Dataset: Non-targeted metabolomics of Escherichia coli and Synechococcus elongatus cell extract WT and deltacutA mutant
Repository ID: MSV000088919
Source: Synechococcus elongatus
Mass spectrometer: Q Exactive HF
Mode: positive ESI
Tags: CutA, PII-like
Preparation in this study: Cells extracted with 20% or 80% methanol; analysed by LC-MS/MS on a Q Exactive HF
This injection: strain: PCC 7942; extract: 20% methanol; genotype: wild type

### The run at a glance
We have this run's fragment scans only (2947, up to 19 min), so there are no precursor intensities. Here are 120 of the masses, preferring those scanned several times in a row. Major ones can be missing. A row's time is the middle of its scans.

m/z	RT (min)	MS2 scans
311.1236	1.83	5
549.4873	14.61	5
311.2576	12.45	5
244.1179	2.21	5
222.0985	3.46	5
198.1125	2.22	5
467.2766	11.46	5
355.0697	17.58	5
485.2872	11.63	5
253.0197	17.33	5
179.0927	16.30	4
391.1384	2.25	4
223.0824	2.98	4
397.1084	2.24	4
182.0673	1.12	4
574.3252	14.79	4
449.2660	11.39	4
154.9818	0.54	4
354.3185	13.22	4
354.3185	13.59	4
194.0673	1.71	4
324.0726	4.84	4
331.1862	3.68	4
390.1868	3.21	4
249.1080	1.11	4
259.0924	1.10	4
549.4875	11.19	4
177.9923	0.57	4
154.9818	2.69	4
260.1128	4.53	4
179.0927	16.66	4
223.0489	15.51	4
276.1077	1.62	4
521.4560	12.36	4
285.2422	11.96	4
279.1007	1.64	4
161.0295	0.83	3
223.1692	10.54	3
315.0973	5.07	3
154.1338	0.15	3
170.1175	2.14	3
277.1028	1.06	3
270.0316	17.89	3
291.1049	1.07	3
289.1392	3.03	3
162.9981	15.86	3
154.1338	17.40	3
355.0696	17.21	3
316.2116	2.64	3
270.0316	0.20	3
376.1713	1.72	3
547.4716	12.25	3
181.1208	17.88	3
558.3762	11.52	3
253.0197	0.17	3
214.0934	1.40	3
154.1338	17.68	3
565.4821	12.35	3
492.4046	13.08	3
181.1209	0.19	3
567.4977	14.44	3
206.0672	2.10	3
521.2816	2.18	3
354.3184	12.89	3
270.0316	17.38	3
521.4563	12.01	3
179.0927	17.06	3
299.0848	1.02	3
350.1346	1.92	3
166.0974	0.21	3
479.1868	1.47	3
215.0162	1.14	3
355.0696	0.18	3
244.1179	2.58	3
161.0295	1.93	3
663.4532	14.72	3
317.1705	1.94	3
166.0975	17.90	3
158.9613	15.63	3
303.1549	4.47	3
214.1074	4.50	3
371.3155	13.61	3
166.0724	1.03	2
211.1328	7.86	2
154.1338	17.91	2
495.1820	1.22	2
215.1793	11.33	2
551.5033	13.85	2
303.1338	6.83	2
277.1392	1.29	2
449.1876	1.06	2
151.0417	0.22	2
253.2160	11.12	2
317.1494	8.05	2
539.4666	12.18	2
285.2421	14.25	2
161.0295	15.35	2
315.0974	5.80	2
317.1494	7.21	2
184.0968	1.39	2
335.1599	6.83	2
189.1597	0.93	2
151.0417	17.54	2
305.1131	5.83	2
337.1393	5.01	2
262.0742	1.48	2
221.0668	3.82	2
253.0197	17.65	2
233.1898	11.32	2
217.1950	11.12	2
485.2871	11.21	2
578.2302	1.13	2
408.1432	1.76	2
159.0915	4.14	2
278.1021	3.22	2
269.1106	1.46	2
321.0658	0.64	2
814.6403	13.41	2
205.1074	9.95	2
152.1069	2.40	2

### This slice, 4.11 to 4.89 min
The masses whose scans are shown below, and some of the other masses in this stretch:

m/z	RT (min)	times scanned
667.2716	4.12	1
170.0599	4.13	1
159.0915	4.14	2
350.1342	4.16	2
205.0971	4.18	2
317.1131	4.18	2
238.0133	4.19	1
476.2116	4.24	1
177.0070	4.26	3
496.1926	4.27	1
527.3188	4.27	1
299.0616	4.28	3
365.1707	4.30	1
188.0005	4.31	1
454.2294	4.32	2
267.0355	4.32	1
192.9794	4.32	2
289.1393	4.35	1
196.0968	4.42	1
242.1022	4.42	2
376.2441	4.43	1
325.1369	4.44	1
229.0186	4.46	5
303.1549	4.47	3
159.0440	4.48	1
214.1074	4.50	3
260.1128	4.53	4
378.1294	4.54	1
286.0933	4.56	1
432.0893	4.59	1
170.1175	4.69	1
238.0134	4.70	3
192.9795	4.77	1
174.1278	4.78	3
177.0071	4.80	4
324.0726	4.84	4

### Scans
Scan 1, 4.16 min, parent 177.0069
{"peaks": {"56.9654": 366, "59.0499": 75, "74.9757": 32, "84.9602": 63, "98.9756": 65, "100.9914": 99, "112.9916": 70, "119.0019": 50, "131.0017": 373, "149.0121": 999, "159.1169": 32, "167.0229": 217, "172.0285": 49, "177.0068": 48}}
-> Likely calcium adduct ion: CaC4H9O5+.

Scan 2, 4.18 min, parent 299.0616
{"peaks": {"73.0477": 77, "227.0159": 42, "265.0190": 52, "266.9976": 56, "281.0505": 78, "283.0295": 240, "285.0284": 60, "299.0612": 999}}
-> Likely metal adduct ion.

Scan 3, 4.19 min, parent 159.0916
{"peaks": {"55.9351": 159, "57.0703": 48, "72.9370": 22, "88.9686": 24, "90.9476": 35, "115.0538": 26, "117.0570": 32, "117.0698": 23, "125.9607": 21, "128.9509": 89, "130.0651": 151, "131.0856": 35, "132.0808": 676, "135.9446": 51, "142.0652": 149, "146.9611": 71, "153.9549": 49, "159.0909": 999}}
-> Precursor loses NH3 to 142.0652, HCN to 132.0808. Fragment formulas: 142.0652 C10H8N+, 132.0808 C9H10N+, 130.0651 C9H8N+. Ion C10H11N2+, likely [M+H]+ of C10H10N2; structure open.
Structure candidates for C10H10N2 [M+H]+, most likely first: 1,2,3,4-tetrahydropyrrolo[2,3-b]indole, c1ccc2c3c([nH]c2c1)NCC3: 14%; other: 86%

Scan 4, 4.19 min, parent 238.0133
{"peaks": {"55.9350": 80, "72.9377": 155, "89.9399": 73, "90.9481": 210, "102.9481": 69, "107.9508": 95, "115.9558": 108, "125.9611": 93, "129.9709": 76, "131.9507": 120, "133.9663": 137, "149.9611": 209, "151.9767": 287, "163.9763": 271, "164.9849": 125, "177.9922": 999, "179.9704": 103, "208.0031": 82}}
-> Likely inorganic or metal-containing ion.

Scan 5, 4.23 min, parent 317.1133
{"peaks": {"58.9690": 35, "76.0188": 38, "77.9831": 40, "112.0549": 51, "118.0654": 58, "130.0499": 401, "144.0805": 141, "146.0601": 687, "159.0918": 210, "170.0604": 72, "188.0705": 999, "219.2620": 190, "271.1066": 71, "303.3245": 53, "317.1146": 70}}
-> Precursor loses C5H7NO3 to 188.0705. Tentatively O=C(O)CCC(NC(Cc1c[nH]c2ccccc12)C(=O)O)C(=O)O (C16H18N2O6, [M+H-H2O]+).
Structure candidates for C16H18N2O6 [M+H-H2O]+, most likely first: O=C(O)CCC(NC(Cc1c[nH]c2ccccc12)C(=O)O)C(=O)O: 54%; O=C(CCC(O)C(=O)O)NC(Cc1c[nH]c2ccccc12)C(=O)O: 9%; other: 37%

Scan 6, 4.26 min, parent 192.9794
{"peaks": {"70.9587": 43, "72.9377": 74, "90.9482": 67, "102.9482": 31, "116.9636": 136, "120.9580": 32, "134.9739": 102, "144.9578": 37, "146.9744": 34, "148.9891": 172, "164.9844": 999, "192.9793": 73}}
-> Likely inorganic or metal-containing ion.

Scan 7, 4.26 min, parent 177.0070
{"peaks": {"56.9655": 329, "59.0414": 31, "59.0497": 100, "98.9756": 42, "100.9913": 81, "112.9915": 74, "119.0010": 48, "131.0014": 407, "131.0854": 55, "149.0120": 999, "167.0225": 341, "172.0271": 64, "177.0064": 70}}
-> Likely calcium adduct ion: CaC4H9O5+.

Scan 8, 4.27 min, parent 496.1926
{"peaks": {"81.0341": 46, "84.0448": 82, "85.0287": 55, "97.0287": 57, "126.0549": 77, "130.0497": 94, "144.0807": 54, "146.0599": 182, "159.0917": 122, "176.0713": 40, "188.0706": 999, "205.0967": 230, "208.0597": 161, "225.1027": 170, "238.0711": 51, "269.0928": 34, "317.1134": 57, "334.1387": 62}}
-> Ion C22H30N3O10+, likely [M+H]+ of C22H29N3O10; structure open.
Structure candidates for C22H29N3O10 [M+H]+, most likely first: O=C(CCC(NCC1(O)OC(CO)C(O)C1O)C(=O)O)NC(Cc1c[nH]c2ccccc12)C(=O)O (in silico): 8%; O=C(CCC(NCC(=O)C(O)C(O)C(O)CO)C(=O)O)NC(Cc1c[nH]c2ccccc12)C(=O)O (in silico): 5%; other: 87%

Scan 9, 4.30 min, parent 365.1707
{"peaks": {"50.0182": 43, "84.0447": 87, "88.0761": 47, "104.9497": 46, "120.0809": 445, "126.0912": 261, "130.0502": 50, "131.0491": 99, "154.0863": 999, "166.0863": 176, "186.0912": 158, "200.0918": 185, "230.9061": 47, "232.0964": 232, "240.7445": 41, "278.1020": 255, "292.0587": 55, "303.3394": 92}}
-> Ion C18H25N2O6+, likely [M+H]+ of C18H24N2O6; structure open. Likely class: Carboxylic acids and derivatives.
Structure candidates for C18H24N2O6 [M+H]+, most likely first: CC(C)C(=O)NC(CCC(=O)NC(Cc1ccccc1)C(=O)O)C(=O)O (in silico): 16%; CCCC(=O)NC(CCC(=O)NC(Cc1ccccc1)C(=O)O)C(=O)O (in silico): 6%; other: 78%

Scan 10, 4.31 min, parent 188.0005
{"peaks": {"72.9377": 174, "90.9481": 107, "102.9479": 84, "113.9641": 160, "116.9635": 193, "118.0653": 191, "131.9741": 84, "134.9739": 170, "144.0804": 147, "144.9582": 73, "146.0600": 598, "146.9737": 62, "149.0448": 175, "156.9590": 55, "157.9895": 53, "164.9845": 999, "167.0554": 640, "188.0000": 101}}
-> Likely inorganic or metal-containing ion.

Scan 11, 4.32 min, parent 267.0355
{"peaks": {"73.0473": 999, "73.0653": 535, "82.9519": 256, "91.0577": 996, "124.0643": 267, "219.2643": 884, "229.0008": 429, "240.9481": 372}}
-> Likely siloxane background ion. A better scan would help confirm this.

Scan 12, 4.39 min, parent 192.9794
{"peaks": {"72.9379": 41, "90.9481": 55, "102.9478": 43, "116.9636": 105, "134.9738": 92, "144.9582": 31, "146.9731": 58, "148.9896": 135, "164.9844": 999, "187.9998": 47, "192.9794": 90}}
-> Likely inorganic or metal-containing ion.

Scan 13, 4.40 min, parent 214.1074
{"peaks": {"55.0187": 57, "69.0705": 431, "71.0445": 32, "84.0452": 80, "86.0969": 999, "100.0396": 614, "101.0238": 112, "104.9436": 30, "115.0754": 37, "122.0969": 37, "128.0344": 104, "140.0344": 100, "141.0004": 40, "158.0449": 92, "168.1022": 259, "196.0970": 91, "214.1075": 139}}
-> Precursor loses CH2O2 to 168.1022. Likely 2-(3-carboxypropanoylamino)-3-methylpentanoic acid, CCC(C)C(NC(=O)CCC(=O)O)C(=O)O or a close isomer (C10H17NO5, [M+H-H2O]+).

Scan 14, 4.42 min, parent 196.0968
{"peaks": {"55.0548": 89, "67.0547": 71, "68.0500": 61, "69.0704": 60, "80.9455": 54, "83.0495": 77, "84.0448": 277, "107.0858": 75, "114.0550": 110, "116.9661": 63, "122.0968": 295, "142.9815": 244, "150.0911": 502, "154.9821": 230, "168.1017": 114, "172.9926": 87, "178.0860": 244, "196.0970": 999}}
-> Composition C10H14NO3+; not identified further.

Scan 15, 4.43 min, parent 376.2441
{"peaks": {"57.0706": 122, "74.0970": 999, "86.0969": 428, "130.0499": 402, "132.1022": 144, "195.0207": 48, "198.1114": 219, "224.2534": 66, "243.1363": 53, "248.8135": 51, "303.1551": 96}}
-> Low-mass fragments fit 132.1022 C6H14NO2+, 130.0499 C5H8NO3+, 86.0969 C5H12N+.

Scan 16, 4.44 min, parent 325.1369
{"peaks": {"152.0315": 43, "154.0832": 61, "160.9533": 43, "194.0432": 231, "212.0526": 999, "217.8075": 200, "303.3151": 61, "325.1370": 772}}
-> Fragments: 212.0526 C7H11NNaO5+, 194.0432 C7H9NNaO4+, 154.0832 C6H13NNaO2+, 152.0315 C5H7NNaO3+. Ion C13H22N2NaO6+, likely [M+Na]+ of C13H22N2O6; structure open.

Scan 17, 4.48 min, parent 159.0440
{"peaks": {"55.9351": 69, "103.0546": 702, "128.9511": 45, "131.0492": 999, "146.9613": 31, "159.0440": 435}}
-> Composition C10H7O2+; not identified further.
Structure candidates for C10H6O2 [M+H]+, most likely first: 1,2-Naphthoquinone, O=C1C=Cc2ccccc2C1=O: 21%; 1,4-Naphthoquinone, O=C1C=CC(=O)c2ccccc21: 7%; 3-methylideneindene-1,2-dione, C=C1C(=O)C(=O)c2ccccc21: 5%; other: 67%

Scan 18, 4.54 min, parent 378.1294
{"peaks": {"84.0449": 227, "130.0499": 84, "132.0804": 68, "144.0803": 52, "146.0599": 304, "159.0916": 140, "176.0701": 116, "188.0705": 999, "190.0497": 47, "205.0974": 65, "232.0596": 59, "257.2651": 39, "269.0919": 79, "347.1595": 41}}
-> Ion C17H20N3O7+, likely [M+H]+ of C17H19N3O7; structure open.

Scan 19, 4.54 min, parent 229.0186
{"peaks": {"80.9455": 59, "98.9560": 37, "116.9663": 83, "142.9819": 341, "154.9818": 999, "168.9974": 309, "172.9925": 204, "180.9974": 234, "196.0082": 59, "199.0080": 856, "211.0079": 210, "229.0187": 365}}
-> Precursor loses H2O to 211.0079, CH2O to 199.0080, C2H4O2 to 168.9974.

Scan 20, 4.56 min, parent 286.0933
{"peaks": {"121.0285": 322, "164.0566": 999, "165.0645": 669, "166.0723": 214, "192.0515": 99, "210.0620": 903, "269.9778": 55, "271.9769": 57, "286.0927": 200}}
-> Ion C13H12N5O3+; neutral C13H11N5O3, RDBE 11; structure open.

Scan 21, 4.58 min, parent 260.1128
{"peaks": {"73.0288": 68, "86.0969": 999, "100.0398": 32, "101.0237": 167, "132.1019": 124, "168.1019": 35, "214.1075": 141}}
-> Ion C11H18NO6+, likely [M+H]+ of C11H17NO6; structure open. Likely class: Carboxylic acids and derivatives.

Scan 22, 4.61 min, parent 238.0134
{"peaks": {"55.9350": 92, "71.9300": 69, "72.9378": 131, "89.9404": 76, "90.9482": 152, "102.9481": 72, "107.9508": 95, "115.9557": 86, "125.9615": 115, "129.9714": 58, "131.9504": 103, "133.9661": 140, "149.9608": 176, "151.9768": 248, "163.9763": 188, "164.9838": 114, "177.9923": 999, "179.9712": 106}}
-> Likely inorganic or metal-containing ion.

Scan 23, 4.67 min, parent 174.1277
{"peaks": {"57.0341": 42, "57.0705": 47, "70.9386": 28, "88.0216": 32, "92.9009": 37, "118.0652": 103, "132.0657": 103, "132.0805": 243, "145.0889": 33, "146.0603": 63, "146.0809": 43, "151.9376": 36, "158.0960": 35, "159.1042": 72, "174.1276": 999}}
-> Precursor loses C3H6 to 132.0805, C4H8 to 118.0652. [M+H]+ of C12H15N, probably 2,2,4-Trimethyl-1,2-dihydroquinoline, CC1=CC(C)(C)Nc2ccccc21.
Structure candidates for C12H15N [M+H]+, most likely first: 2,2,4-Trimethyl-1,2-dihydroquinoline, CC1=CC(C)(C)Nc2ccccc21: 79%; other: 21%

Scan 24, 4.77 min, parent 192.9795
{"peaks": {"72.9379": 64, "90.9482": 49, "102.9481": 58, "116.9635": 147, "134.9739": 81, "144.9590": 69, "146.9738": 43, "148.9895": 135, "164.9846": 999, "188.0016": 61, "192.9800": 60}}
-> Likely inorganic or metal-containing ion.

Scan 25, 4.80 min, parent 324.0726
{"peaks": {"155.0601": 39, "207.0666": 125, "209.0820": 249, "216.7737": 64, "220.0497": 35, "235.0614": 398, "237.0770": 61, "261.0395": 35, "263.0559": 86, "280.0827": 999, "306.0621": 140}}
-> Precursor loses H2O to 306.0621, CO2 to 280.0827. Ion C15H10N5O4+, likely [M+H]+ of C15H9N5O4; structure open.

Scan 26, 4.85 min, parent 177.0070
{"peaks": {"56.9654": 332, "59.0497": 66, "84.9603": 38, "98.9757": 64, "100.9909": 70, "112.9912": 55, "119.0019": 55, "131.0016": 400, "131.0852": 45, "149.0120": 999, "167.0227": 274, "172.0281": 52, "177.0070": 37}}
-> Likely calcium adduct ion: CaC4H9O5+.

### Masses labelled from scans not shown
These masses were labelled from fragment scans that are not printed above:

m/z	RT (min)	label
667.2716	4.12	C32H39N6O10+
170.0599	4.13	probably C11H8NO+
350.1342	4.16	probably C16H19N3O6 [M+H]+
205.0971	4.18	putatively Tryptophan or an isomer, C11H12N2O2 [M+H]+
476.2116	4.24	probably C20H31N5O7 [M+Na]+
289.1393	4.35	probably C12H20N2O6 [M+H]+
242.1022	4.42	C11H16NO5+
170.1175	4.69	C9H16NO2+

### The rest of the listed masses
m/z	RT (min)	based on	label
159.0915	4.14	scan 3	probably C10H10N2 [M+H]+
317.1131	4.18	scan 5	tentatively O=C(O)CCC(NC(Cc1c[nH]c2ccccc12)C(=O)O)C(=O)O, C16H18N2O6 [M+H-H2O]+
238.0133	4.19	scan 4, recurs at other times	probably an inorganic or metal-containing ion (perhaps background, or a peak's tail)
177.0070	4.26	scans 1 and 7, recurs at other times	probably a calcium adduct ion (perhaps background, or a peak's tail)
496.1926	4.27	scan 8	probably C22H29N3O10 [M+H]+
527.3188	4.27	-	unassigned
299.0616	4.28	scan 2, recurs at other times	probably a metal adduct ion (perhaps background, or a peak's tail)
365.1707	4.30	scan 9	probably C18H24N2O6 [M+H]+
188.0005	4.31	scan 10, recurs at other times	probably an inorganic or metal-containing ion (perhaps background, or a peak's tail)
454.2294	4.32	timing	probably [M+H]+ of the molecule that gives 476.2116 (C20H31N5O7)
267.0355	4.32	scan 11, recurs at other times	probably a siloxane background ion (perhaps background, or a peak's tail)
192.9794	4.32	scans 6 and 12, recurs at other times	probably an inorganic or metal-containing ion (perhaps background, or a peak's tail)
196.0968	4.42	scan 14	C10H14NO3+
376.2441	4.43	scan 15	unassigned
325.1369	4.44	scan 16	probably C13H22N2O6 [M+Na]+
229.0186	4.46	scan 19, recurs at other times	unassigned (perhaps background, or a peak's tail)
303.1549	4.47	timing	probably [M+H]+ of the molecule that gives 325.1369 (C13H22N2O6)
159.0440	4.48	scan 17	C10H7O2+
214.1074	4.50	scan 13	likely 2-(3-carboxypropanoylamino)-3-methylpentanoic acid or an isomer, C10H17NO5 [M+H-H2O]+
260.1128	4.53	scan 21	probably C11H17NO6 [M+H]+
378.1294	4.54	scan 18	probably C17H19N3O7 [M+H]+
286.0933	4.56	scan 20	C13H12N5O3+
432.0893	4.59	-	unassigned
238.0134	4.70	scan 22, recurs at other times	probably an inorganic or metal-containing ion (perhaps background, or a peak's tail)
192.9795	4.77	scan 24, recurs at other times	probably an inorganic or metal-containing ion (perhaps background, or a peak's tail)
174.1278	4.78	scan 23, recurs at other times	likely 2,2,4-Trimethyl-1,2-dihydroquinoline, C12H15N [M+H]+, usually a lab contaminant (perhaps background, or a peak's tail)
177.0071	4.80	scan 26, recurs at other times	probably a calcium adduct ion (perhaps background, or a peak's tail)
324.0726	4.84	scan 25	probably C15H9N5O4 [M+H]+

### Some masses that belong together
- At 4.24 min, 2 masses probably come from one molecule, C20H31N5O7: 476.2116 [M+Na]+ and 454.2294 [M+H]+.
- At 4.44 min, 2 masses probably come from one molecule, C13H22N2O6: 325.1369 [M+Na]+ and 303.1549 [M+H]+.